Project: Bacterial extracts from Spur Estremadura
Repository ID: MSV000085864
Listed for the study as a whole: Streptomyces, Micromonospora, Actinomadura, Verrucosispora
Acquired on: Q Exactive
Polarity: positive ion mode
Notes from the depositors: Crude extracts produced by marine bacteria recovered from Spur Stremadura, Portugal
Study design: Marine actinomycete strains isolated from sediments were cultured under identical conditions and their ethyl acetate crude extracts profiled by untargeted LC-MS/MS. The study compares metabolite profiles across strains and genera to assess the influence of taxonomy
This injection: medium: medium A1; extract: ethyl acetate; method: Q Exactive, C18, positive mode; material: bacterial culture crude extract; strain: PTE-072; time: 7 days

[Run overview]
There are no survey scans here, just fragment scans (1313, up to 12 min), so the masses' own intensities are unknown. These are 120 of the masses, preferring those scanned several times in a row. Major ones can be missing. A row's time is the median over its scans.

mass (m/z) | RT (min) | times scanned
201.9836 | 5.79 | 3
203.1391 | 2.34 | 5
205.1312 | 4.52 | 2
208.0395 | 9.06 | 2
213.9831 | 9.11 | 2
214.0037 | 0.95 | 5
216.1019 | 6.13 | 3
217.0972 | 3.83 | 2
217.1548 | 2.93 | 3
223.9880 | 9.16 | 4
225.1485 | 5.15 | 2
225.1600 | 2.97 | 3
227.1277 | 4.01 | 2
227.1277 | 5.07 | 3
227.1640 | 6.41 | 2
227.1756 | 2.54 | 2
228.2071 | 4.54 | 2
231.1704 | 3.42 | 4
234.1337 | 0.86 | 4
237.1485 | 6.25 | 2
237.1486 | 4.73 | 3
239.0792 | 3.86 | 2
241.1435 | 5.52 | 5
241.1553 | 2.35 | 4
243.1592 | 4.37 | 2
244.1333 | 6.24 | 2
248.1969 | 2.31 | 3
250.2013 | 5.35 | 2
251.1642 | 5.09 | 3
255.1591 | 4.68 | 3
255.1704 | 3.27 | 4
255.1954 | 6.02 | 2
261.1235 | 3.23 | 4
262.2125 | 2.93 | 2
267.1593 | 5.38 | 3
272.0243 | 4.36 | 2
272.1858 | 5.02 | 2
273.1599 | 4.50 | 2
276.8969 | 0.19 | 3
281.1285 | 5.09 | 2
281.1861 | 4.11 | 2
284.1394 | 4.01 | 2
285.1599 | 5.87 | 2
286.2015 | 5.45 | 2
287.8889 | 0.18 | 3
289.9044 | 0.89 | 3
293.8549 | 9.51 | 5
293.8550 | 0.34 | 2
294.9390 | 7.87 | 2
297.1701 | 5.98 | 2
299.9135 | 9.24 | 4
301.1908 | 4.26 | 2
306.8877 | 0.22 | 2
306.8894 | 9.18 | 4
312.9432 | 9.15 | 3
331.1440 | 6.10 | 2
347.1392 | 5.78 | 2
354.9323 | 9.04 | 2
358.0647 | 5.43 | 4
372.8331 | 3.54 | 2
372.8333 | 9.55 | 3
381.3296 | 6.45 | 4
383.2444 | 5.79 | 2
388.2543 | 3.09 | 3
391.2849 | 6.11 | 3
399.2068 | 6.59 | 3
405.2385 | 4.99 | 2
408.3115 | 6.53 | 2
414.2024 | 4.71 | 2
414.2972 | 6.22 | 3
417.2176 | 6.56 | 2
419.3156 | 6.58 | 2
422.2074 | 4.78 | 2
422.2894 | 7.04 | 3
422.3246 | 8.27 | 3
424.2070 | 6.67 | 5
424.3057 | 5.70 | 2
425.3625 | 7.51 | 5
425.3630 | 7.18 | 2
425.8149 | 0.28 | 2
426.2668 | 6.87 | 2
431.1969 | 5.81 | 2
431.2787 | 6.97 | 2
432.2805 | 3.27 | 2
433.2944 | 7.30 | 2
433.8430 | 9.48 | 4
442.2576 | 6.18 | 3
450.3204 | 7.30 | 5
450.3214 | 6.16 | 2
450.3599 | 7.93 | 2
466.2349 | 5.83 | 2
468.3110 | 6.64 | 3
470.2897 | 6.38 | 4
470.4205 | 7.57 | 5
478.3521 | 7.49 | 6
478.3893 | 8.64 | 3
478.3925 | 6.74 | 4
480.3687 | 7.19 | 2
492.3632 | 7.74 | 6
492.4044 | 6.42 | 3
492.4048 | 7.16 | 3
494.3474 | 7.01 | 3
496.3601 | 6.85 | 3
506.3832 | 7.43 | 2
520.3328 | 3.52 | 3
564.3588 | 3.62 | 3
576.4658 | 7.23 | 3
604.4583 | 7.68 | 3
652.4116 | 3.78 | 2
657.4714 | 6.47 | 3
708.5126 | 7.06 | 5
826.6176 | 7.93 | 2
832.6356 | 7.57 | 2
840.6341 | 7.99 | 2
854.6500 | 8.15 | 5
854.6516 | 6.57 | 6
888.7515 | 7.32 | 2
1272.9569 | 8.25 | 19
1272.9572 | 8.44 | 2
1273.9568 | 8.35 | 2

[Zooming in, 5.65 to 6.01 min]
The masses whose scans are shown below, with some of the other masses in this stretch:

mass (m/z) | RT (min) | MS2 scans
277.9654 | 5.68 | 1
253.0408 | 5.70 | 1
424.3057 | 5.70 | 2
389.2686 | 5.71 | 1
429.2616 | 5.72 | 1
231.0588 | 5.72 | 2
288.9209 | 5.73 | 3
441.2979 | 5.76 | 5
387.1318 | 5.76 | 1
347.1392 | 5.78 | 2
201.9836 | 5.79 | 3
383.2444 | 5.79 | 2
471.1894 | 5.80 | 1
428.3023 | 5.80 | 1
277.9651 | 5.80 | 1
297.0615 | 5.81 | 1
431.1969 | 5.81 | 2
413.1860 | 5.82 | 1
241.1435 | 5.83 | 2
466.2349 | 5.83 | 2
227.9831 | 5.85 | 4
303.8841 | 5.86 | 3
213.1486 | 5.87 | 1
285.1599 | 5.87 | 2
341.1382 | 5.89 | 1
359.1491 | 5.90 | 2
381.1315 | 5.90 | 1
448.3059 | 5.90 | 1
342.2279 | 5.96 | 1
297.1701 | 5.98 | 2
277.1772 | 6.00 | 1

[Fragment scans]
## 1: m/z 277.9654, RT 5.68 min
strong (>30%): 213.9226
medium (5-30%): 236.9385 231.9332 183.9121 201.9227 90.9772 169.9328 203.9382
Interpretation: Likely inorganic or metal-containing ion. Estimated probability 0.80.

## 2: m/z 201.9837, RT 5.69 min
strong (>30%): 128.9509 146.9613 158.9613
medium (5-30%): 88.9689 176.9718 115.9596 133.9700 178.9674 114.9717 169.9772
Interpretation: Likely inorganic or metal-containing ion. Estimated probability 0.80.

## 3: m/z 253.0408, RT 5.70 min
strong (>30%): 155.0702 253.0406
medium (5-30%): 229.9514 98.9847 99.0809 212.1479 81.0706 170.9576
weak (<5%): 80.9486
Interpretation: The ion is C12H10N2NaOS+. This ion alone may not settle the call.

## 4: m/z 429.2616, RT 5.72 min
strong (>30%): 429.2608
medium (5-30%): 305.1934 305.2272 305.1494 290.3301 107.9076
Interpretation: Best ion formula, uncertain: C24H38NaO5+. This ion alone may not settle the call.

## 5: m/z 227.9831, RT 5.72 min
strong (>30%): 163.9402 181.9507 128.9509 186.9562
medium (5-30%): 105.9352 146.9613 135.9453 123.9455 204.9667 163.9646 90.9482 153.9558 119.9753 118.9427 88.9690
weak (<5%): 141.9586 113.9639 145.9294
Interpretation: Likely inorganic or metal-containing ion. Estimated probability 0.80.

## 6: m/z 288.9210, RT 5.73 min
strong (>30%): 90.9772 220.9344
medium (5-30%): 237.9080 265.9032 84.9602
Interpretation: Likely inorganic or metal-containing ion. Estimated probability 0.80.

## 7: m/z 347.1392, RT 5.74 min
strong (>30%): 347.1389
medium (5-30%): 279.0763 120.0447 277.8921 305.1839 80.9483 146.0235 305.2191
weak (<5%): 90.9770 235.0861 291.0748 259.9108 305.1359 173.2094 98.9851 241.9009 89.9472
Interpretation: Best ion formula, uncertain: C21H19N2O3+. Estimated probability 0.58.
Annotated peaks: m/z 120.0447 C7H6NO+ | m/z 235.0861 C15H11N2O+ | m/z 279.0763 C16H11N2O3+ (loss of C5H8) | m/z 347.1389 precursor

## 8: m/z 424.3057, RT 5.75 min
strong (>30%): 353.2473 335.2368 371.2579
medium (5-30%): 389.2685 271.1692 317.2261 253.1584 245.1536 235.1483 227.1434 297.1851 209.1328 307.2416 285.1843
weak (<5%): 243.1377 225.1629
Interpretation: [M+NH4]+ of C24H38O5; best candidate, uncertain: 7-Ketodeoxycholic acid, CC(CCC(=O)O)C1CCC2C3C(=O)CC4CC(O)CCC4(C)C3CC(O)C12C. Estimated probability 0.66. Likely class: Steroids and steroid derivatives.
Ranked candidates for C24H38O5 [M+NH4]+: 7-Ketodeoxycholic acid, CC(CCC(=O)O)C1CCC2C3C(=O)CC4CC(O)CCC4(C)C3CC(O)C12C 0.66 | none of these 0.34
Annotated peaks: m/z 209.1328 C16H17+ | m/z 227.1434 C16H19O+ | m/z 307.2416 C23H31+ | m/z 335.2368 C24H31O+ | m/z 353.2473 C24H33O2+ | m/z 371.2579 C24H35O3+ (loss of 2 H2O + NH3) | m/z 389.2685 C24H37O4+ (loss of H2O + NH3)

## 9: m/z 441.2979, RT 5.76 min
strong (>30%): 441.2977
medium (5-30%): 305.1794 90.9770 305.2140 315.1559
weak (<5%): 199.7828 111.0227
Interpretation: Best ion formula, uncertain: C26H42NaO4+. A better scan would help confirm this.

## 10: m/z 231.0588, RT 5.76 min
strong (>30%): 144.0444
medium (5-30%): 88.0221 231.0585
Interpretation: [M+H]+ of C12H10N2OS; best candidate, uncertain: 3-(4,5-dihydro-1,3-thiazole-2-carbonyl)-1H-indole, O=C(C1=NCCS1)c1c[nH]c2ccccc12. Estimated probability 0.56. Likely class: Indoles and derivatives.
Ranked candidates for C12H10N2OS [M+H]+: 3-(4,5-dihydro-1,3-thiazole-2-carbonyl)-1H-indole, O=C(C1=NCCS1)c1c[nH]c2ccccc12 0.56 | none of these 0.44
Annotated peaks: m/z 88.0221 C3H6NS+ | m/z 144.0444 C9H6NO+ (loss of C3H5NS) | m/z 231.0585 precursor

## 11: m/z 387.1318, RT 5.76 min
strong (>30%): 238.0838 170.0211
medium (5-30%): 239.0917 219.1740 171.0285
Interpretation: Candidate ion formulas, none certain: C17H24ClN2O6+, score 0.09.

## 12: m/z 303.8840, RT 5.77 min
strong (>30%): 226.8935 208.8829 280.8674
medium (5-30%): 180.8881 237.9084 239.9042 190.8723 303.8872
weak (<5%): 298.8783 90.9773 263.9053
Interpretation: Likely inorganic or metal-containing ion. Estimated probability 0.80.

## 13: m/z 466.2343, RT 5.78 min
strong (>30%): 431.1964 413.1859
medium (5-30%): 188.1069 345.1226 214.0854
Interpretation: Best ion formula, uncertain: C26H32N3O5+. Estimated probability 0.51.
Annotated peaks: m/z 188.1069 C12H14NO+ | m/z 413.1859 C26H25N2O3+ (loss of 2 H2O + NH3) | m/z 431.1964 C26H27N2O4+ (loss of H2O + NH3)

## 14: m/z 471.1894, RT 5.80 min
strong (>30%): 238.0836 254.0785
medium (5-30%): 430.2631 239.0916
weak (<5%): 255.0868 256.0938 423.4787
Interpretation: Candidate ion formulas, none certain: C21H32N2O8P+, score 0.38.

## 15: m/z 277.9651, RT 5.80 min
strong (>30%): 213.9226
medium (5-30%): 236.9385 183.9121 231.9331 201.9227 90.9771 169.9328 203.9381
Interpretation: Likely inorganic or metal-containing ion. Estimated probability 0.80.

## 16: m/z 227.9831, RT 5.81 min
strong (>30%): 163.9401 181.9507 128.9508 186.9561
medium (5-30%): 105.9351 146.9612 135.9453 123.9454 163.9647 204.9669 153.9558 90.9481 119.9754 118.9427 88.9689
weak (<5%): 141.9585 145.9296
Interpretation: Likely inorganic or metal-containing ion. Estimated probability 0.80.

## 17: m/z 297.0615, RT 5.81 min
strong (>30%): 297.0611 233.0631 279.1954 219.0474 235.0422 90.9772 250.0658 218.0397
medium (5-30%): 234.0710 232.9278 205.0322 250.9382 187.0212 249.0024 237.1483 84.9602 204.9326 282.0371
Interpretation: Best ion formula, uncertain: C14H17O3S2+. Estimated probability 0.67.
Annotated peaks: m/z 187.0212 C11H7OS+ | m/z 205.0322 C11H9O2S+ (loss of C3H8OS) | m/z 218.0397 C12H10O2S+• | m/z 219.0474 C12H11O2S+ (loss of C2H6OS) | m/z 233.0631 C13H13O2S+ (loss of CH4OS) | m/z 234.0710 C13H14O2S+• | m/z 235.0422 C12H11O3S+ (loss of C2H6S) | m/z 250.0658 C13H14O3S+• | m/z 297.0611 precursor

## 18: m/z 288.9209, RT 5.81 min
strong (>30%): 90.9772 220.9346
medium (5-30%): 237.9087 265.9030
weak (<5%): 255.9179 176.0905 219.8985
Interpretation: Likely inorganic or metal-containing ion. Estimated probability 0.80.

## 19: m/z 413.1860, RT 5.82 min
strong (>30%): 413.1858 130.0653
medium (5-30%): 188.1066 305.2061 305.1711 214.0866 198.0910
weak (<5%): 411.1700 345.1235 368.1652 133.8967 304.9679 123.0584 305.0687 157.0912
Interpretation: Best ion formula, uncertain: C26H25N2O3+. Estimated probability 0.59.
Annotated peaks: m/z 130.0653 C9H8N+ | m/z 188.1066 C12H14NO+ | m/z 198.0910 C13H12NO+ | m/z 214.0866 C13H12NO2+ | m/z 345.1235 C21H17N2O3+ (loss of C5H8) | m/z 368.1652 C25H22NO2+ (loss of CH3NO) | m/z 413.1858 precursor

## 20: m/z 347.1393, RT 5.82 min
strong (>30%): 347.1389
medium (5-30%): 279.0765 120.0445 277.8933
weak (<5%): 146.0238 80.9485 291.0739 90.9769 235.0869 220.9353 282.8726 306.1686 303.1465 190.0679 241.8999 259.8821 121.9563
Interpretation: Best ion formula, uncertain: C21H19N2O3+. Estimated probability 0.58.
Annotated peaks: m/z 120.0445 C7H6NO+ | m/z 235.0869 C15H11N2O+ | m/z 279.0765 C16H11N2O3+ (loss of C5H8) | m/z 347.1389 precursor

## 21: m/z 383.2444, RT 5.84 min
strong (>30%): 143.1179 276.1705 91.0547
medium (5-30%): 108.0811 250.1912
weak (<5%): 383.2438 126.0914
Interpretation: [M+H]+ of C22H30N4O2, probably 1-benzyl-3-[6-(benzylcarbamoylamino)hexyl]urea, O=C(NCCCCCCNC(=O)NCc1ccccc1)NCc1ccccc1. Estimated probability 0.74. Likely class: Benzene and substituted derivatives.
Ranked candidates for C22H30N4O2 [M+H]+: 1-benzyl-3-[6-(benzylcarbamoylamino)hexyl]urea, O=C(NCCCCCCNC(=O)NCc1ccccc1)NCc1ccccc1 0.74 | none of these 0.26
Annotated peaks: m/z 91.0547 C7H7+ benzyl/tropylium | m/z 108.0811 C7H10N+ | m/z 126.0914 C7H12NO+ | m/z 143.1179 C7H15N2O+ | m/z 250.1912 C14H24N3O+ | m/z 276.1705 C15H22N3O2+ | m/z 383.2438 precursor

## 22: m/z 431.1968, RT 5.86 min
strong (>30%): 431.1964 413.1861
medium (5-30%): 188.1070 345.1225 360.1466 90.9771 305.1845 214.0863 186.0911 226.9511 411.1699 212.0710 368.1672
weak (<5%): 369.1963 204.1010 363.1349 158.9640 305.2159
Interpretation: Best ion formula, uncertain: C26H27N2O4+. Estimated probability 0.59.
Annotated peaks: m/z 186.0911 C12H12NO+ | m/z 188.1070 C12H14NO+ | m/z 212.0710 C13H10NO2+ | m/z 214.0863 C13H12NO2+ | m/z 345.1225 C21H17N2O3+ (loss of C5H10O) | m/z 360.1466 C22H20N2O3+• | m/z 363.1349 C21H19N2O4+ (loss of C5H8) | m/z 368.1672 C25H22NO2+ (loss of CH5NO2) | m/z 369.1963 C25H25N2O+ (loss of CH2O3) | m/z 413.1861 C26H25N2O3+ (loss of H2O) | m/z 431.1964 precursor

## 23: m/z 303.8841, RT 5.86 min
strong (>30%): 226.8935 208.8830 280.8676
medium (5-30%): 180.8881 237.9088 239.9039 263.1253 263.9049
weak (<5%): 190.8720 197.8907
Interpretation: Likely inorganic or metal-containing ion. Estimated probability 0.80.

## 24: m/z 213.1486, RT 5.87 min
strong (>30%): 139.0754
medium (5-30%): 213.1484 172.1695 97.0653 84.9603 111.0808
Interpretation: Ion C12H21O3+, likely [M+H]+ of C12H20O3; structure open. Estimated probability 0.74.
Annotated peaks: m/z 97.0653 C6H9O+ | m/z 111.0808 C7H11O+ | m/z 139.0754 C8H11O2+ (loss of C4H10O) | m/z 213.1484 precursor

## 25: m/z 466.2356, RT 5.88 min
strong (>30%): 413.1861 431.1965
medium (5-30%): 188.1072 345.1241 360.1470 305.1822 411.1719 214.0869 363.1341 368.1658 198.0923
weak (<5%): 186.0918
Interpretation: Best ion formula, uncertain: C26H32N3O5+. Estimated probability 0.51.
Annotated peaks: m/z 186.0918 C12H12NO+ | m/z 188.1072 C12H14NO+ | m/z 198.0923 C13H12NO+ | m/z 214.0869 C13H12NO2+ | m/z 363.1341 C21H19N2O4+ | m/z 368.1658 C25H22NO2+ | m/z 413.1861 C26H25N2O3+ (loss of 2 H2O + NH3) | m/z 431.1965 C26H27N2O4+ (loss of H2O + NH3)

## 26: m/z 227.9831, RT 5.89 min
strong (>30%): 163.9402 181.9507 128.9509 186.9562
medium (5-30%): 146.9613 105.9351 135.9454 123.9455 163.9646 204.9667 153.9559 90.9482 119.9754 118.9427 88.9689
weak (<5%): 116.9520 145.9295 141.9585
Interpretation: Likely inorganic or metal-containing ion. Estimated probability 0.80.

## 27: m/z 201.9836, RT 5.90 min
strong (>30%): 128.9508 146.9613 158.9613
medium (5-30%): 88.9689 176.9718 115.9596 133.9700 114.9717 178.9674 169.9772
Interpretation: Likely inorganic or metal-containing ion. Estimated probability 0.80.

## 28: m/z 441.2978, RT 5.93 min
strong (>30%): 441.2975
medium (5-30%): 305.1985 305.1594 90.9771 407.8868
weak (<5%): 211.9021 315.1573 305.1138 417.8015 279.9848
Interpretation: Best ion formula, uncertain: C26H42NaO4+. A better scan would help confirm this.

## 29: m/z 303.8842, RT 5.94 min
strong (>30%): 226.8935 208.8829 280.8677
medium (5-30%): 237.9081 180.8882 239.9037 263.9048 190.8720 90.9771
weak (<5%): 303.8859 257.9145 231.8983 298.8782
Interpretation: Likely inorganic or metal-containing ion. Estimated probability 0.80.

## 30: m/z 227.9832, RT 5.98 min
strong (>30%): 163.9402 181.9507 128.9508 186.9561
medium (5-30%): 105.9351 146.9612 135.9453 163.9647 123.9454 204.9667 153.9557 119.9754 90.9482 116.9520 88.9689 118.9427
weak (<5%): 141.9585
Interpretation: Likely inorganic or metal-containing ion. Estimated probability 0.80.

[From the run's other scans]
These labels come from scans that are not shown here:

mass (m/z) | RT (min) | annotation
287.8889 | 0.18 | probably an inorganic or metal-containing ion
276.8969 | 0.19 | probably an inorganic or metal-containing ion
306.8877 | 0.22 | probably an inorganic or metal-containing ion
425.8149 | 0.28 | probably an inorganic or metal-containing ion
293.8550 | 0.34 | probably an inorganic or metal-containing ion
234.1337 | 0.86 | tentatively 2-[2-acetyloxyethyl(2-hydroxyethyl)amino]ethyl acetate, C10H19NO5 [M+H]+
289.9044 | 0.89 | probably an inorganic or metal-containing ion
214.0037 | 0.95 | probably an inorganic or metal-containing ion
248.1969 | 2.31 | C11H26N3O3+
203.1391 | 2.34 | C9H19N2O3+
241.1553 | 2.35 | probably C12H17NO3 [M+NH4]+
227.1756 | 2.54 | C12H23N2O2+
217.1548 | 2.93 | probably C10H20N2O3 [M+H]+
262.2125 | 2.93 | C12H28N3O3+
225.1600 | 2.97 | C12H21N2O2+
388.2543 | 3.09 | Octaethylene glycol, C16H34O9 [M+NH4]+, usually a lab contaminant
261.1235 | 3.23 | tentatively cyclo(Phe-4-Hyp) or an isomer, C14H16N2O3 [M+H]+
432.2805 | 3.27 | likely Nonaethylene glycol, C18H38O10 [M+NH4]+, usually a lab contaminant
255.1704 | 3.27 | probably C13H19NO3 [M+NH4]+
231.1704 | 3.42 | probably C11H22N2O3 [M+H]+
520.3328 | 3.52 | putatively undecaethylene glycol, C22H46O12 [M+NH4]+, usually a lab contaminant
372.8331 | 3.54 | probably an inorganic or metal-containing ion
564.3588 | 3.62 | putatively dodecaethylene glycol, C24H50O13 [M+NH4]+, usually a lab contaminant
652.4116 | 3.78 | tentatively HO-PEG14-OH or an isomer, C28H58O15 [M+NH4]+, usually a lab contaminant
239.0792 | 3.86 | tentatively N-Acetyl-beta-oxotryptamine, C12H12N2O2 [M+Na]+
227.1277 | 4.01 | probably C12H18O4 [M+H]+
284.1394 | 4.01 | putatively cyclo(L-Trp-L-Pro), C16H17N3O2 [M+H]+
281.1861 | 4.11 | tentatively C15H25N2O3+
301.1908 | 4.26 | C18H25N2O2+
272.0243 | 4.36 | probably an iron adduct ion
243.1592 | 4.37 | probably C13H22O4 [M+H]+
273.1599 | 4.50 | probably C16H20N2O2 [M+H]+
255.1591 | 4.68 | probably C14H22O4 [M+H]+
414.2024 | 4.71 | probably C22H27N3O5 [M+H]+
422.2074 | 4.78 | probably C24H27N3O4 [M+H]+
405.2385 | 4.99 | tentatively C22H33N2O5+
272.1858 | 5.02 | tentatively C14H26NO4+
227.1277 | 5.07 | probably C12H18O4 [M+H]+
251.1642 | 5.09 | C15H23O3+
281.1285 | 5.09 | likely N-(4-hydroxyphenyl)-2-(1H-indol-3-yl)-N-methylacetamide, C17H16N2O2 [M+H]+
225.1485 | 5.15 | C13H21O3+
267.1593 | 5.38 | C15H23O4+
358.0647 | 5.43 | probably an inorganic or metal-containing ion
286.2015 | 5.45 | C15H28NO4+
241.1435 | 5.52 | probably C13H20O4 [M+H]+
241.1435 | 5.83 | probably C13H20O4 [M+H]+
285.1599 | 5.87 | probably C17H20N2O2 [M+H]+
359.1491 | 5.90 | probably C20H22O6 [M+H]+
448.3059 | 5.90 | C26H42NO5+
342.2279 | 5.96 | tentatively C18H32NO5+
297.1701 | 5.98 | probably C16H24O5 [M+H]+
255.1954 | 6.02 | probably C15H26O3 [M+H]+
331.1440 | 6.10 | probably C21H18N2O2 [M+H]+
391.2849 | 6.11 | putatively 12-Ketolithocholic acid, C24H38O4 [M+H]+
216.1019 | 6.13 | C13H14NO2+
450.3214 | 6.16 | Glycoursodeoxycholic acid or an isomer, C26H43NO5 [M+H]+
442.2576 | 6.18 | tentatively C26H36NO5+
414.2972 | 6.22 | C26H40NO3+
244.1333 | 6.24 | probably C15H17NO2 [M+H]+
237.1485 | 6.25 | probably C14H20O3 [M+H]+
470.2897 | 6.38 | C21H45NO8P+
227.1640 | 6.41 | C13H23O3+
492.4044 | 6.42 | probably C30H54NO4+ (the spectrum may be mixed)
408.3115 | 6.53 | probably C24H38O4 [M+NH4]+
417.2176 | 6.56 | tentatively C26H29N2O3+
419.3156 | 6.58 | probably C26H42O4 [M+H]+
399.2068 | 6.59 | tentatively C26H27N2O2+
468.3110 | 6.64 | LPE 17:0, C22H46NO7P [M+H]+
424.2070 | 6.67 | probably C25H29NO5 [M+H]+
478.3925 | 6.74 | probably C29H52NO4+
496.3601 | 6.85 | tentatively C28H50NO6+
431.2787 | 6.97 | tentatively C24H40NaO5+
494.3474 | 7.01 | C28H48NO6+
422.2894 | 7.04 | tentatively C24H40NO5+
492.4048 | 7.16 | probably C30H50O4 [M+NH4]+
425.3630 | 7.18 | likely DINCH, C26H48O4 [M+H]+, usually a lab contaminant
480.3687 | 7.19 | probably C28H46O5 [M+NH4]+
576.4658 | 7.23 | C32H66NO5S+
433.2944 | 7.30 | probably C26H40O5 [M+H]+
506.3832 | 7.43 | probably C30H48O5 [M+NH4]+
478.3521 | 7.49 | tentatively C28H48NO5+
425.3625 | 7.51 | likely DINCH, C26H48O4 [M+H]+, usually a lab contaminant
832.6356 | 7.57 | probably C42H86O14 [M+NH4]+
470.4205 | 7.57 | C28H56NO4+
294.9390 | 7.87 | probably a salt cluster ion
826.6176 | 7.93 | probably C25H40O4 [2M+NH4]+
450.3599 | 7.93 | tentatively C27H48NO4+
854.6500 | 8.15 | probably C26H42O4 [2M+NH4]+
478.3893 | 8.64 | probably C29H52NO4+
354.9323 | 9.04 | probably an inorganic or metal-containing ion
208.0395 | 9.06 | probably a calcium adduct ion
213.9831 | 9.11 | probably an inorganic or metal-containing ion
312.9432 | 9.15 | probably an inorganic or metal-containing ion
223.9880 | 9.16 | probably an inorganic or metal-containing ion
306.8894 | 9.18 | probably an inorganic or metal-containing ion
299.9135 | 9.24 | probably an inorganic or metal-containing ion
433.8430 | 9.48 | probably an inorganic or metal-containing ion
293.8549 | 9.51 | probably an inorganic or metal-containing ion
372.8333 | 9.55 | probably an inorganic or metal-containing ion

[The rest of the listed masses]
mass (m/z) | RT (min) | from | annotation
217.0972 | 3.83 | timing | probably [M+H]+ of the molecule that gives 239.0792 (tentatively N-Acetyl-beta-oxotryptamine)
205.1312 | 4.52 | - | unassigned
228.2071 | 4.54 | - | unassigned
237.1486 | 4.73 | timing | probably [M+H-H2O]+ of the molecule that gives 255.1591 (C14H22O4)
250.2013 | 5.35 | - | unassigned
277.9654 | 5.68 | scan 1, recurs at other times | probably an inorganic or metal-containing ion (perhaps background, or a peak's tail)
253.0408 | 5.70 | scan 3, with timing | probably [M+Na]+ of the molecule that gives 231.0588 (C12H10N2OS)
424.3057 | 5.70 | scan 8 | tentatively 7-Ketodeoxycholic acid, C24H38O5 [M+NH4]+
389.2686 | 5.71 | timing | probably [M+H-H2O]+ of the molecule that gives 424.3057 (tentatively 7-Ketodeoxycholic acid)
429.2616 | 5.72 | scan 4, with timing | probably [M+Na]+ of the molecule that gives 424.3057 (tentatively 7-Ketodeoxycholic acid)
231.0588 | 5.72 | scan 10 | tentatively 3-(4,5-dihydro-1,3-thiazole-2-carbonyl)-1H-indole, C12H10N2OS [M+H]+
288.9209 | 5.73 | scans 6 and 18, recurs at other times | probably an inorganic or metal-containing ion (perhaps background, or a peak's tail)
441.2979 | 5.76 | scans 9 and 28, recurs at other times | tentatively C26H42NaO4+ (perhaps background, or a peak's tail)
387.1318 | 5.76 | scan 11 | unassigned
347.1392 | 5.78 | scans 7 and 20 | tentatively C21H19N2O3+
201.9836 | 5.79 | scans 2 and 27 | probably an inorganic or metal-containing ion
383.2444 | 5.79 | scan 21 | likely 1-benzyl-3-[6-(benzylcarbamoylamino)hexyl]urea, C22H30N4O2 [M+H]+, usually a lab contaminant
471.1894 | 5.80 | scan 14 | unassigned
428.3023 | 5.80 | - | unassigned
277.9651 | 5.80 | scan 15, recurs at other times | probably an inorganic or metal-containing ion (perhaps background, or a peak's tail)
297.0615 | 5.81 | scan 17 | tentatively C14H17O3S2+
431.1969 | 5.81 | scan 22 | tentatively C26H27N2O4+
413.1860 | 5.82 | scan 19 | tentatively C26H25N2O3+
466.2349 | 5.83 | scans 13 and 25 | tentatively C26H32N3O5+
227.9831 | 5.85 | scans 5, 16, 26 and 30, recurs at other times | probably an inorganic or metal-containing ion (perhaps background, or a peak's tail)
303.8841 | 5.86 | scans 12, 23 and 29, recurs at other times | probably an inorganic or metal-containing ion (perhaps background, or a peak's tail)
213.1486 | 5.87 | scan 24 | probably C12H20O3 [M+H]+
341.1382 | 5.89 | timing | probably [M+H-H2O]+ of the molecule that gives 359.1491 (C20H22O6)
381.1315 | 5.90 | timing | probably [M+Na]+ of the molecule that gives 359.1491 (C20H22O6)
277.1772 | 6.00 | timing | probably [M+Na]+ of the molecule that gives 255.1954 (C15H26O3)
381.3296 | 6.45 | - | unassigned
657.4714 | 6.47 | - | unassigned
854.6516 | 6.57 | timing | probably [2M+NH4]+ of the molecule that gives 419.3156 (C26H42O4)
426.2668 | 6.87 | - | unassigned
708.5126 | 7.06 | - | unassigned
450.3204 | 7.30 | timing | probably [M+NH4]+ of the molecule that gives 433.2944 (C26H40O5)
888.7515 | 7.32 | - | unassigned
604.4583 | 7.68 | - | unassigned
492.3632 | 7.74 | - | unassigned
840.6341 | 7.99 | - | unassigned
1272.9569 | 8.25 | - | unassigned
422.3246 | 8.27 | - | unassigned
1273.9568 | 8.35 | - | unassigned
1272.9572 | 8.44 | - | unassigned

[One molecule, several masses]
- At 3.86 min, 2 masses probably come from one molecule, tentatively N-Acetyl-beta-oxotryptamine (C12H12N2O2): 239.0792 [M+Na]+ and 217.0972 [M+H]+.
- At 4.68 min, 2 masses probably come from one molecule, C14H22O4: 255.1591 [M+H]+ and 237.1486 [M+H-H2O]+.
- At 5.70 min, 3 masses probably come from one molecule, tentatively 7-Ketodeoxycholic acid (C24H38O5): 424.3057 [M+NH4]+, 429.2616 [M+Na]+ and 389.2686 [M+H-H2O]+.
- At 5.72 min, 2 masses probably come from one molecule, tentatively 3-(4,5-dihydro-1,3-thiazole-2-carbonyl)-1H-indole (C12H10N2OS): 231.0588 [M+H]+ and 253.0408 [M+Na]+.
- At 5.90 min, 3 masses probably come from one molecule, C20H22O6: 359.1491 [M+H]+, 381.1315 [M+Na]+ and 341.1382 [M+H-H2O]+.
- At 6.02 min, 2 masses probably come from one molecule, C15H26O3: 255.1954 [M+H]+ and 277.1772 [M+Na]+.
- At 6.58 min, 2 masses probably come from one molecule, C26H42O4: 419.3156 [M+H]+ and 854.6516 [2M+NH4]+.
- At 7.30 min, 2 masses probably come from one molecule, C26H40O5: 433.2944 [M+H]+ and 450.3204 [M+NH4]+.